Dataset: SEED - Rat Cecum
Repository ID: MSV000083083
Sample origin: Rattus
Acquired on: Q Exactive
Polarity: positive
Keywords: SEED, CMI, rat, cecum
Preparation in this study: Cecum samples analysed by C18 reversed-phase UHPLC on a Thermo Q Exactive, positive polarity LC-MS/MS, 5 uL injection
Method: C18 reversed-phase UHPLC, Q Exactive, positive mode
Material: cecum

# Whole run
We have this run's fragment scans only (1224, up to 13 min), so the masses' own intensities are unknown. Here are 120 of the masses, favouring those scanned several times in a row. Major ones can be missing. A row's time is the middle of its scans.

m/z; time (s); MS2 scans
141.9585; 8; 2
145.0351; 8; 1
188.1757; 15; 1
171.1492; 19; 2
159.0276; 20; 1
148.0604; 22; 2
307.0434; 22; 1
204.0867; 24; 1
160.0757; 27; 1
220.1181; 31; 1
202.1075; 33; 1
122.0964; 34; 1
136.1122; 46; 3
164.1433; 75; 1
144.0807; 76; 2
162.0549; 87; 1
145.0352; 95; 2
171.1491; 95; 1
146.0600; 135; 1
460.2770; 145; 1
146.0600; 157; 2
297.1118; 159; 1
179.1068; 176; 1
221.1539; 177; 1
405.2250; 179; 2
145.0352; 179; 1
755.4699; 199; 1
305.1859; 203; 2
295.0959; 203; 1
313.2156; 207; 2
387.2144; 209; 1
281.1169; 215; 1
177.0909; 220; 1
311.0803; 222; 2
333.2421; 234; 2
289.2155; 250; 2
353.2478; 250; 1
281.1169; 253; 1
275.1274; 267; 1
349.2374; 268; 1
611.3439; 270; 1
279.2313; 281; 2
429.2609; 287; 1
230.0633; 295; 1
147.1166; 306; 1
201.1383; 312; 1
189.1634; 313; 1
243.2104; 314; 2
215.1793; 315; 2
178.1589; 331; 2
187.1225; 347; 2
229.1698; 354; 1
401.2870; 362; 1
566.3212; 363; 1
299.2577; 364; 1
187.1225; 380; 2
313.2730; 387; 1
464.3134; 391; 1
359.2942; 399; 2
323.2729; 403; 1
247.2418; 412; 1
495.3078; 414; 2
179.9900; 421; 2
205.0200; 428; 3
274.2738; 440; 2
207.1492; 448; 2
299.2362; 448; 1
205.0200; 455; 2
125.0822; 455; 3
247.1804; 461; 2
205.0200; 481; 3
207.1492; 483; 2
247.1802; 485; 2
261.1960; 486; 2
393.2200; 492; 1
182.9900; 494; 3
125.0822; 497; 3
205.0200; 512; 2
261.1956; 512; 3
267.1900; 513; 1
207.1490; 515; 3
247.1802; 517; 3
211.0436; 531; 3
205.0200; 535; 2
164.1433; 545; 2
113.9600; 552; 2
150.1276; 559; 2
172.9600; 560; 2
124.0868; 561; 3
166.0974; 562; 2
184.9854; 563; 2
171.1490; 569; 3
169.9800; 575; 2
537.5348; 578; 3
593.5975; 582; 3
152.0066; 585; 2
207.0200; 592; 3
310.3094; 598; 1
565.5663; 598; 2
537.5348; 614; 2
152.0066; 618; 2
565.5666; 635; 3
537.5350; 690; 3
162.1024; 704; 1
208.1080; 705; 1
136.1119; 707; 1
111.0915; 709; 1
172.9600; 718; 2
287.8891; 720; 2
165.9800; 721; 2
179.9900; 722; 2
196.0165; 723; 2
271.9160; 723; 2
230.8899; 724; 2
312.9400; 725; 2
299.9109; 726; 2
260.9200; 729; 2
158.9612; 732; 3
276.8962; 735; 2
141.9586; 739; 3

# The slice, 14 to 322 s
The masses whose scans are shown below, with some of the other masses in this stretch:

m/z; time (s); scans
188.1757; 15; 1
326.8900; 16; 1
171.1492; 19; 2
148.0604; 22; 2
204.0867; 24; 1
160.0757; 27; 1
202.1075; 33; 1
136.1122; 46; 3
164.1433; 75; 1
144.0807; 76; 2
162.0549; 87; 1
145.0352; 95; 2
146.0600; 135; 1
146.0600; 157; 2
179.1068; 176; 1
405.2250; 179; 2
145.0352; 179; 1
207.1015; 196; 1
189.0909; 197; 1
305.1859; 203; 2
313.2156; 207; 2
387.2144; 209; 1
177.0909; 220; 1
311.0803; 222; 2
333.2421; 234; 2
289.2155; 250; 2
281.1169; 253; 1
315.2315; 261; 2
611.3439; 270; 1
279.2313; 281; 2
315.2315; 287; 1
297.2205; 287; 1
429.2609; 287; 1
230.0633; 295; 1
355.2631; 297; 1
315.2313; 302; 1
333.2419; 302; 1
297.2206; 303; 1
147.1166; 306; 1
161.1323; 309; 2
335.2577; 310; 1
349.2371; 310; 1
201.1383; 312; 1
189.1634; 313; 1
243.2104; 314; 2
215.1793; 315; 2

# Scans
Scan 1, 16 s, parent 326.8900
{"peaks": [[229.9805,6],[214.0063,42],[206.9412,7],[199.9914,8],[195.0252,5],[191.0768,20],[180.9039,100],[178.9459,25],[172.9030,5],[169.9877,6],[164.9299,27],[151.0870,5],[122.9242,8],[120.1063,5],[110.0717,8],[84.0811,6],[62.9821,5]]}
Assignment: Small ions: 84.0811 C5H10N+.

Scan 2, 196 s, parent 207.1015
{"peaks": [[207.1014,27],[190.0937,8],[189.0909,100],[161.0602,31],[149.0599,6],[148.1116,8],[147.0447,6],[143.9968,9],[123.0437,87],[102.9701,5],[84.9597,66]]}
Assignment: C12H15O3+; most likely C12H14O3 as [M+H]+. No structure assigned. (p = 0.81).
Peak formulas, by exact mass:
123.0437 = C7H7O2+ (loss of C5H8O)
147.0447 = C9H7O2+ (loss of C3H8O)
149.0599 = C9H9O2+ (loss of C3H6O)
161.0602 = C10H9O2+ (loss of C2H6O)
189.0909 = C12H13O2+ (loss of H2O)
207.1014 = C12H15O3+ (precursor)
Candidates for C12H14O3 [M+H]+, with the chance of each:
CC12CCC(Cc3cc(O)c(O)cc31)O2 0.07
spiro[3,4-dihydrochromene-2,2'-oxolane]-6-ol, Oc1ccc2c(c1)CCC1(CCCO1)O2 0.05
Bruguierol C, CC12CCC(Cc3cc(O)cc(O)c31)O2 0.04
something else 0.84

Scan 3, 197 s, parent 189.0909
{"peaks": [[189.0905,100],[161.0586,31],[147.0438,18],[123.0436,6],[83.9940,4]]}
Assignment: Elutes with scan 2, and together they fit one molecule, C12H14O3, as [M+H]+ there and [M+H-H2O]+ here. The ion is then C12H13O2+.
Peak formulas, by exact mass:
123.0436 = C7H7O2+ (loss of C5H6)
147.0438 = C9H7O2+ (loss of C3H6)
161.0586 = C10H9O2+ (loss of C2H4)
189.0905 = C12H13O2+ (precursor)

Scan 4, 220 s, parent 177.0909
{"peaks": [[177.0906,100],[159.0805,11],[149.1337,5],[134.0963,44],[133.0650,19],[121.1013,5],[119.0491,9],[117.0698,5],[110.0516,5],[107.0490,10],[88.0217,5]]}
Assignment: C11H13O2+; most likely C11H12O2 as [M+H]+. No structure assigned.

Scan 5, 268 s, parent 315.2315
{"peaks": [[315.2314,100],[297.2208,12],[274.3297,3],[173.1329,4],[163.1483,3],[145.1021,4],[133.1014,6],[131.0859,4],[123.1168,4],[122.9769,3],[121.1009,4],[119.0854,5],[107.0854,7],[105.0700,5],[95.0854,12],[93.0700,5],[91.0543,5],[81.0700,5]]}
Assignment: Composition C21H31O2+; not identified further. (p = 1.00).
Peak formulas, by exact mass:
81.0700 = C6H9+
91.0543 = C7H7+
93.0700 = C7H9+
95.0854 = C7H11+
105.0700 = C8H9+
107.0854 = C8H11+
119.0854 = C9H11+
121.1009 = C9H13+
123.1168 = C9H15+
131.0859 = C10H11+
133.1014 = C10H13+
145.1021 = C11H13+
163.1483 = C12H19+
173.1329 = C13H17+
297.2208 = C21H29O+ (loss of H2O)
315.2314 = C21H31O2+ (precursor)

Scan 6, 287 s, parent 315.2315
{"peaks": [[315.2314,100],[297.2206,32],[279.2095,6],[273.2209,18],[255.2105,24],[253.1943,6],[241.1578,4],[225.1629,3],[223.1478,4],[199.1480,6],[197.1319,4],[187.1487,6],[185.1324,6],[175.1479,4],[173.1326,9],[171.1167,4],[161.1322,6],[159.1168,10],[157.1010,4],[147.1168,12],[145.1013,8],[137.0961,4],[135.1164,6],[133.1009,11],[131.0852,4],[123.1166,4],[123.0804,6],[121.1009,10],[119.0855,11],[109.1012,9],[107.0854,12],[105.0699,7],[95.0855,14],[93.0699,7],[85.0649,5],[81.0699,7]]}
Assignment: Composition C21H31O2+; not identified further. (p = 1.00). Class: Steroids and steroid derivatives.
Peak formulas, by exact mass:
81.0699 = C6H9+
85.0649 = C5H9O+
93.0699 = C7H9+
95.0855 = C7H11+
105.0699 = C8H9+
107.0854 = C8H11+
109.1012 = C8H13+
119.0855 = C9H11+
121.1009 = C9H13+
123.0804 = C8H11O+
123.1166 = C9H15+
131.0852 = C10H11+
133.1009 = C10H13+
135.1164 = C10H15+
137.0961 = C9H13O+
145.1013 = C11H13+
147.1168 = C11H15+
157.1010 = C12H13+
159.1168 = C12H15+
161.1322 = C12H17+
171.1167 = C13H15+
173.1326 = C13H17+
175.1479 = C13H19+
185.1324 = C14H17+
187.1487 = C14H19+
197.1319 = C15H17+
199.1480 = C15H19+
225.1629 = C17H21+ (loss of C4H10O2)
241.1578 = C17H21O+ (loss of C4H10O)
253.1943 = C19H25+ (loss of C2H6O2)
255.2105 = C19H27+ (loss of C2H4O2)
273.2209 = C19H29O+ (loss of C2H2O)
297.2206 = C21H29O+ (loss of H2O)
315.2314 = C21H31O2+ (precursor)

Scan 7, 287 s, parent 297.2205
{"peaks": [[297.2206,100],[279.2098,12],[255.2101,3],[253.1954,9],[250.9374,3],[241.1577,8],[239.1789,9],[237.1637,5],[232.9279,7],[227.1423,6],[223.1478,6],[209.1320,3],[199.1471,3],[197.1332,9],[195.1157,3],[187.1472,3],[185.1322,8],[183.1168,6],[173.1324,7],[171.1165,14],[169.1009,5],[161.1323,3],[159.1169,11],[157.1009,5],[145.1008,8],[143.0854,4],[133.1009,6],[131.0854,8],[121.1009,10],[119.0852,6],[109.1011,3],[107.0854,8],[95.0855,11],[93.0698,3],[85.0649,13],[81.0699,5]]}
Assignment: Composition C21H29O+; not identified further. (p = 0.96).
Peak formulas, by exact mass:
81.0699 = C6H9+
85.0649 = C5H9O+
93.0698 = C7H9+
95.0855 = C7H11+
107.0854 = C8H11+
109.1011 = C8H13+
119.0852 = C9H11+
121.1009 = C9H13+
131.0854 = C10H11+
133.1009 = C10H13+
143.0854 = C11H11+
145.1008 = C11H13+
157.1009 = C12H13+
159.1169 = C12H15+
161.1323 = C12H17+
169.1009 = C13H13+
171.1165 = C13H15+
173.1324 = C13H17+
183.1168 = C14H15+
185.1322 = C14H17+
187.1472 = C14H19+
195.1157 = C15H15+
197.1332 = C15H17+
199.1471 = C15H19+ (loss of C6H10O)
209.1320 = C16H17+ (loss of C5H12O)
223.1478 = C17H19+ (loss of C4H10O)
227.1423 = C16H19O+ (loss of C5H10)
237.1637 = C18H21+ (loss of C3H8O)
239.1789 = C18H23+ (loss of C3H6O)
241.1577 = C17H21O+ (loss of C4H8)
253.1954 = C19H25+ (loss of C2H4O)
255.2101 = C19H27+ (loss of C2H2O)
279.2098 = C21H27+ (loss of H2O)
297.2206 = C21H29O+ (precursor)

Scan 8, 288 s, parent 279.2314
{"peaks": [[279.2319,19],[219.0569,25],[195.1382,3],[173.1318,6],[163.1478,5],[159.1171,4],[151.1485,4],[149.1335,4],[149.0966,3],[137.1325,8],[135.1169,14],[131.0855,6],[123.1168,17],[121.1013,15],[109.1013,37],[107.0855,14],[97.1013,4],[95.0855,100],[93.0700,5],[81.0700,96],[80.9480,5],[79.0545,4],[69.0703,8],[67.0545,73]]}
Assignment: Composition C18H31O2+; not identified further. (p = 1.00).
Peak formulas, by exact mass:
67.0545 = C5H7+
69.0703 = C5H9+
79.0545 = C6H7+
81.0700 = C6H9+
93.0700 = C7H9+
95.0855 = C7H11+
97.1013 = C7H13+
107.0855 = C8H11+
109.1013 = C8H13+
121.1013 = C9H13+
123.1168 = C9H15+
131.0855 = C10H11+
135.1169 = C10H15+
137.1325 = C10H17+
163.1478 = C12H19+
279.2319 = C18H31O2+ (precursor)

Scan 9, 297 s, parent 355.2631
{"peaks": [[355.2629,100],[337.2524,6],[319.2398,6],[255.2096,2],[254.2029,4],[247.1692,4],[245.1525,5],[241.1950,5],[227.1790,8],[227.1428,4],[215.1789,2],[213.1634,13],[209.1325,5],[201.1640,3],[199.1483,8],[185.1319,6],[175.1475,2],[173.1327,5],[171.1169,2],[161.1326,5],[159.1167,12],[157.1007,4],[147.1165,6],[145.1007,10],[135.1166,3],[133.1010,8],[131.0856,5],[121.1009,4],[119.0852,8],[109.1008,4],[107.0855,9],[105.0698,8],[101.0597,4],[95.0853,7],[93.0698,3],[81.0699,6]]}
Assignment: Composition C24H35O2+; not identified further. (p = 1.00). Class: Steroids and steroid derivatives.
Peak formulas, by exact mass:
81.0699 = C6H9+
93.0698 = C7H9+
95.0853 = C7H11+
101.0597 = C5H9O2+
105.0698 = C8H9+
107.0855 = C8H11+
109.1008 = C8H13+
119.0852 = C9H11+
121.1009 = C9H13+
131.0856 = C10H11+
133.1010 = C10H13+
135.1166 = C10H15+
145.1007 = C11H13+
147.1165 = C11H15+
157.1007 = C12H13+
159.1167 = C12H15+
161.1326 = C12H17+
171.1169 = C13H15+
173.1327 = C13H17+
175.1475 = C13H19+
185.1319 = C14H17+
199.1483 = C15H19+
201.1640 = C15H21+
209.1325 = C16H17+
213.1634 = C16H21+
215.1789 = C16H23+
227.1428 = C16H19O+
227.1790 = C17H23+
241.1950 = C18H25+
245.1525 = C16H21O2+
247.1692 = C16H23O2+
254.2029 = C19H26+•
255.2096 = C19H27+
337.2524 = C24H33O+ (loss of H2O)
355.2629 = C24H35O2+ (precursor)

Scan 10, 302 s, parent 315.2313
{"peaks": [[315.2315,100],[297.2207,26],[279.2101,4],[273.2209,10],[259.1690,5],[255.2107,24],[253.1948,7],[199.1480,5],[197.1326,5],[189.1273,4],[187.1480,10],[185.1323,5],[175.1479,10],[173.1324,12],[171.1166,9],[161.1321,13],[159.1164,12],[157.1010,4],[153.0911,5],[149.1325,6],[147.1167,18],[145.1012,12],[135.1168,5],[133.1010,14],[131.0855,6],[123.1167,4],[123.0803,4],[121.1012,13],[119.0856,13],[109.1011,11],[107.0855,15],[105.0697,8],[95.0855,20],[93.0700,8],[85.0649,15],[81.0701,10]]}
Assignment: Composition C21H31O2+; not identified further. (p = 1.00).
Peak formulas, by exact mass:
81.0701 = C6H9+
85.0649 = C5H9O+
93.0700 = C7H9+
95.0855 = C7H11+
105.0697 = C8H9+
107.0855 = C8H11+
109.1011 = C8H13+
119.0856 = C9H11+
121.1012 = C9H13+
123.0803 = C8H11O+
123.1167 = C9H15+
131.0855 = C10H11+
133.1010 = C10H13+
135.1168 = C10H15+
145.1012 = C11H13+
147.1167 = C11H15+
149.1325 = C11H17+
153.0911 = C9H13O2+
157.1010 = C12H13+
159.1164 = C12H15+
161.1321 = C12H17+
171.1166 = C13H15+
173.1324 = C13H17+
175.1479 = C13H19+
185.1323 = C14H17+
187.1480 = C14H19+
189.1273 = C13H17O+
197.1326 = C15H17+
199.1480 = C15H19+
253.1948 = C19H25+ (loss of C2H6O2)
255.2107 = C19H27+ (loss of C2H4O2)
259.1690 = C17H23O2+ (loss of C4H8)
273.2209 = C19H29O+ (loss of C2H2O)
279.2101 = C21H27+ (loss of 2 H2O)
297.2207 = C21H29O+ (loss of H2O)
315.2315 = C21H31O2+ (precursor)

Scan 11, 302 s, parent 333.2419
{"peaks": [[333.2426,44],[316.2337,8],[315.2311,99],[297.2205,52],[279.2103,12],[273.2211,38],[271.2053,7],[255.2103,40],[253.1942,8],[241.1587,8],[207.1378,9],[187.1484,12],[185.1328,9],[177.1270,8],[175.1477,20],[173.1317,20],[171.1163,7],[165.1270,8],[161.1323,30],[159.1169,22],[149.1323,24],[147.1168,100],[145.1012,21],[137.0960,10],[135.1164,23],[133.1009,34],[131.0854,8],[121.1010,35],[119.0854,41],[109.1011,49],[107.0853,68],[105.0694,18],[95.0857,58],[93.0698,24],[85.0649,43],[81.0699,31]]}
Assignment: C21H33O3+; most likely C21H32O3 as [M+H]+. No structure assigned. (p = 0.87).
Peak formulas, by exact mass:
81.0699 = C6H9+
85.0649 = C5H9O+
93.0698 = C7H9+
95.0857 = C7H11+
105.0694 = C8H9+
107.0853 = C8H11+
109.1011 = C8H13+
119.0854 = C9H11+
121.1010 = C9H13+
131.0854 = C10H11+
133.1009 = C10H13+
135.1164 = C10H15+
137.0960 = C9H13O+
145.1012 = C11H13+
147.1168 = C11H15+
149.1323 = C11H17+
159.1169 = C12H15+
161.1323 = C12H17+
165.1270 = C11H17O+
171.1163 = C13H15+
173.1317 = C13H17+
175.1477 = C13H19+
177.1270 = C12H17O+
185.1328 = C14H17+
187.1484 = C14H19+
207.1378 = C13H19O2+
253.1942 = C19H25+
255.2103 = C19H27+ (loss of C2H6O3)
271.2053 = C19H27O+ (loss of C2H6O2)
273.2211 = C19H29O+ (loss of C2H4O2)
279.2103 = C21H27+ (loss of 3 H2O)
297.2205 = C21H29O+ (loss of 2 H2O)
315.2311 = C21H31O2+ (loss of H2O)
333.2426 = C21H33O3+ (precursor)
Candidates for C21H32O3 [M+H]+, with the chance of each:
Alfaxalone, CC(=O)C1CCC2C3CCC4CC(O)CCC4(C)C3C(=O)CC12C 0.24
CC(=O)C1CCC2C3CCC4CCC(O)CC4(C)C3C(=O)CC12C 0.06
CC(=O)C1CCC2C3CCC4CCCC(O)C4(C)C3C(=O)CC12C 0.05
CC(=O)C1CCC2C3CCC4CC(O)C(=O)CC4(C)C3CCC12C 0.05
CC(=O)C1CCC2(C)C(CCC3C4CCC(=O)OC4(C)CCC32)C1 (in silico) 0.03
something else 0.57

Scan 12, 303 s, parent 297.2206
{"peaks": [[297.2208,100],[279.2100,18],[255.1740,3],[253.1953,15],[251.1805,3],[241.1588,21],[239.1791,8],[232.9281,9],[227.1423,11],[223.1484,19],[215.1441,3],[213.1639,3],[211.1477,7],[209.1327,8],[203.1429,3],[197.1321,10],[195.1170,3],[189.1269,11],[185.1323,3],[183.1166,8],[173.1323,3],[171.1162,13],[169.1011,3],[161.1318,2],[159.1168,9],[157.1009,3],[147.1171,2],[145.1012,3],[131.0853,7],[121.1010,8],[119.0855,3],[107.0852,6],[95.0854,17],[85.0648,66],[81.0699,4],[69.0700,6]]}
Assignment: Elutes with scan 11, and together they fit one molecule, C21H32O3, as [M+H]+ there and [M+H-2H2O]+ here. So this ion is probably C21H29O+.
Peak formulas, by exact mass:
69.0700 = C5H9+
81.0699 = C6H9+
85.0648 = C5H9O+
95.0854 = C7H11+
107.0852 = C8H11+
119.0855 = C9H11+
121.1010 = C9H13+
131.0853 = C10H11+
145.1012 = C11H13+
157.1009 = C12H13+
159.1168 = C12H15+
169.1011 = C13H13+
171.1162 = C13H15+
173.1323 = C13H17+
183.1166 = C14H15+
189.1269 = C13H17O+
197.1321 = C15H17+
203.1429 = C14H19O+ (loss of C7H10)
209.1327 = C16H17+ (loss of C5H12O)
211.1477 = C16H19+ (loss of C5H10O)
213.1639 = C16H21+ (loss of C5H8O)
223.1484 = C17H19+ (loss of C4H10O)
227.1423 = C16H19O+ (loss of C5H10)
239.1791 = C18H23+ (loss of C3H6O)
241.1588 = C17H21O+ (loss of C4H8)
253.1953 = C19H25+ (loss of C2H4O)
279.2100 = C21H27+ (loss of H2O)
297.2208 = C21H29O+ (precursor)

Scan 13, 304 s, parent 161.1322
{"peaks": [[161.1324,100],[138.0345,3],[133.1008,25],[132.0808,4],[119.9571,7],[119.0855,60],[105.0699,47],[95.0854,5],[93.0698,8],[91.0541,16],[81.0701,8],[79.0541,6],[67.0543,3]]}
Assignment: Composition C12H17+; not identified further. (p = 0.99).
Peak formulas, by exact mass:
67.0543 = C5H7+ (loss of C7H10)
79.0541 = C6H7+ (loss of C6H10)
81.0701 = C6H9+ (loss of C6H8)
91.0541 = C7H7+ (loss of C5H10)
93.0698 = C7H9+ (loss of C5H8)
95.0854 = C7H11+ (loss of C5H6)
105.0699 = C8H9+ (loss of C4H8)
119.0855 = C9H11+ (loss of C3H6)
133.1008 = C10H13+ (loss of C2H4)
161.1324 = C12H17+ (precursor)

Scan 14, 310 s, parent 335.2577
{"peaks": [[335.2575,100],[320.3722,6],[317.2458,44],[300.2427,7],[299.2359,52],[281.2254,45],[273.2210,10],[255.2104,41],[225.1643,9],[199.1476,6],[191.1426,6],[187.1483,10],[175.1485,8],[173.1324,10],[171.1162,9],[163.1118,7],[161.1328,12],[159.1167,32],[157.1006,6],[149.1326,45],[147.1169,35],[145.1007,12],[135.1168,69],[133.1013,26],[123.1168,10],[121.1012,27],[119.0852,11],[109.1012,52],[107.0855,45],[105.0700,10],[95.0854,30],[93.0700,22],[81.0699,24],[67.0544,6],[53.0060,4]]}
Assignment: Tentative: 11-Keto-pregnanediol (C21H34O3, [M+H]+), CC(O)C1CCC2C3CCC4CC(O)CCC4(C)C3C(=O)CC12C, or a close isomer.
Peak formulas, by exact mass:
95.0854 = C7H11+
105.0700 = C8H9+
107.0855 = C8H11+
109.1012 = C8H13+
119.0852 = C9H11+
121.1012 = C9H13+
123.1168 = C9H15+
133.1013 = C10H13+
135.1168 = C10H15+
145.1007 = C11H13+
147.1169 = C11H15+
149.1326 = C11H17+
157.1006 = C12H13+
159.1167 = C12H15+
161.1328 = C12H17+
171.1162 = C13H15+
173.1324 = C13H17+
175.1485 = C13H19+
187.1483 = C14H19+
255.2104 = C19H27+
281.2254 = C21H29+ (loss of 3 H2O)
299.2359 = C21H31O+ (loss of 2 H2O)
335.2575 = C21H35O3+ (precursor)

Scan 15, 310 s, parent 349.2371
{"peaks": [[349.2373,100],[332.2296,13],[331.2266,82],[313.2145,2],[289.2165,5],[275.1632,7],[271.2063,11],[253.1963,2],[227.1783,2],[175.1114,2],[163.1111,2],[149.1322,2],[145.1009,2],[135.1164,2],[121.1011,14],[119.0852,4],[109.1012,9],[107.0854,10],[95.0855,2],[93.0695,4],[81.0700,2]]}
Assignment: C21H33O4+; most likely C21H32O4 as [M+H]+. No structure assigned. (p = 0.96).
Peak formulas, by exact mass:
93.0695 = C7H9+
107.0854 = C8H11+
109.1012 = C8H13+
119.0852 = C9H11+
121.1011 = C9H13+
271.2063 = C19H27O+ (loss of C2H6O3)
275.1632 = C17H23O3+ (loss of C4H10O)
289.2165 = C19H29O2+ (loss of C2H4O2)
331.2266 = C21H31O3+ (loss of H2O)
349.2373 = C21H33O4+ (precursor)
Candidates for C21H32O4 [M+H]+, with the chance of each:
Alfadolone, CC12CC(=O)C3C(CCC4CC(O)CCC43C)C1CCC2C(=O)CO 0.40
CC(=O)C1(O)CCC2C3CCC4CC(O)CCC4(C)C3C(=O)CC21C 0.06
something else 0.54

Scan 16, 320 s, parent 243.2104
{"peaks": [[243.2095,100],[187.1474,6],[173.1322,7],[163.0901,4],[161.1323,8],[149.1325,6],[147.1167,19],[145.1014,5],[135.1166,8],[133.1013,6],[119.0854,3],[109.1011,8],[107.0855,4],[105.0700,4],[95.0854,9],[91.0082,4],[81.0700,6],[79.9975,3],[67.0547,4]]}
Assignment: Composition C18H27+; not identified further. (p = 1.00).
Peak formulas, by exact mass:
67.0547 = C5H7+
81.0700 = C6H9+
95.0854 = C7H11+
105.0700 = C8H9+
107.0855 = C8H11+
109.1011 = C8H13+
119.0854 = C9H11+
133.1013 = C10H13+
135.1166 = C10H15+
145.1014 = C11H13+ (loss of C7H14)
147.1167 = C11H15+ (loss of C7H12)
149.1325 = C11H17+ (loss of C7H10)
161.1323 = C12H17+ (loss of C6H10)
173.1322 = C13H17+ (loss of C5H10)
187.1474 = C14H19+ (loss of C4H8)
243.2095 = C18H27+ (precursor)

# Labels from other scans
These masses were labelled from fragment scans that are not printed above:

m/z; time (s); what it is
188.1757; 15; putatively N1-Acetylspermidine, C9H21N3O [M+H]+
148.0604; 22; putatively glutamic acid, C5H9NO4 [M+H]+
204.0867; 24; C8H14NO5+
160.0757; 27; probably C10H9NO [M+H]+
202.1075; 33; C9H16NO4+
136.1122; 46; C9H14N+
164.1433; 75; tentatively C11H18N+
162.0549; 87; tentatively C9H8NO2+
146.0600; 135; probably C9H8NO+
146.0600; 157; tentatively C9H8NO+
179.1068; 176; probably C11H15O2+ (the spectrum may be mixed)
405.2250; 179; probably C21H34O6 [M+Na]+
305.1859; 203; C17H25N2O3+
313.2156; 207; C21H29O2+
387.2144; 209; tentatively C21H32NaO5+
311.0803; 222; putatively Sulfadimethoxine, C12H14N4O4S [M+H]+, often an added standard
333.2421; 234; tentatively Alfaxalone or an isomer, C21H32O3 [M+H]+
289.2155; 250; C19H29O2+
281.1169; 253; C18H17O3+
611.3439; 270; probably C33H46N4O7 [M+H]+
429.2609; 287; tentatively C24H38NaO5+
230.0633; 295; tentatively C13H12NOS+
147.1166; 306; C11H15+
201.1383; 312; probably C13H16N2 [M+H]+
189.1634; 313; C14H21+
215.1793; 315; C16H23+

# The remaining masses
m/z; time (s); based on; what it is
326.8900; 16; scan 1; unassigned
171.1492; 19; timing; probably [M+H-NH3]+ of the molecule that gives 188.1757 (putatively N1-Acetylspermidine)
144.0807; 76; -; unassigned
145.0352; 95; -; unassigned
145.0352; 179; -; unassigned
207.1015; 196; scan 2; probably C12H14O3 [M+H]+
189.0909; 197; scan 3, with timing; probably [M+H-H2O]+ of the molecule that gives 207.1015 (C12H14O3)
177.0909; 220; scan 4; probably C11H12O2 [M+H]+
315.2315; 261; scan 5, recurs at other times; C21H31O2+ (perhaps background, or a peak's tail)
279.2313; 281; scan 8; C18H31O2+
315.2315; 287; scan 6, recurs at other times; C21H31O2+ (perhaps background, or a peak's tail)
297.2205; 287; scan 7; C21H29O+
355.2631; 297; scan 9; C24H35O2+
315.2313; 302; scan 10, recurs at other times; C21H31O2+ (perhaps background, or a peak's tail)
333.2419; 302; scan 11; probably C21H32O3 [M+H]+
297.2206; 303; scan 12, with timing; probably [M+H-2H2O]+ of the molecule that gives 333.2419 (C21H32O3)
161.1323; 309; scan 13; C12H17+
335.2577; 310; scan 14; tentatively 11-Keto-pregnanediol or an isomer, C21H34O3 [M+H]+
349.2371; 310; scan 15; probably C21H32O4 [M+H]+
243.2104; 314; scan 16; C18H27+

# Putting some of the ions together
- At 15 s, 2 masses probably come from one molecule, putatively N1-Acetylspermidine (C9H21N3O): 188.1757 [M+H]+ and 171.1492 [M+H-NH3]+.
- At 196 s, 2 masses probably come from one molecule, C12H14O3: 207.1015 [M+H]+ and 189.0909 [M+H-H2O]+.
- At 302 s, 2 masses probably come from one molecule, C21H32O3: 333.2419 [M+H]+ and 297.2206 [M+H-2H2O]+.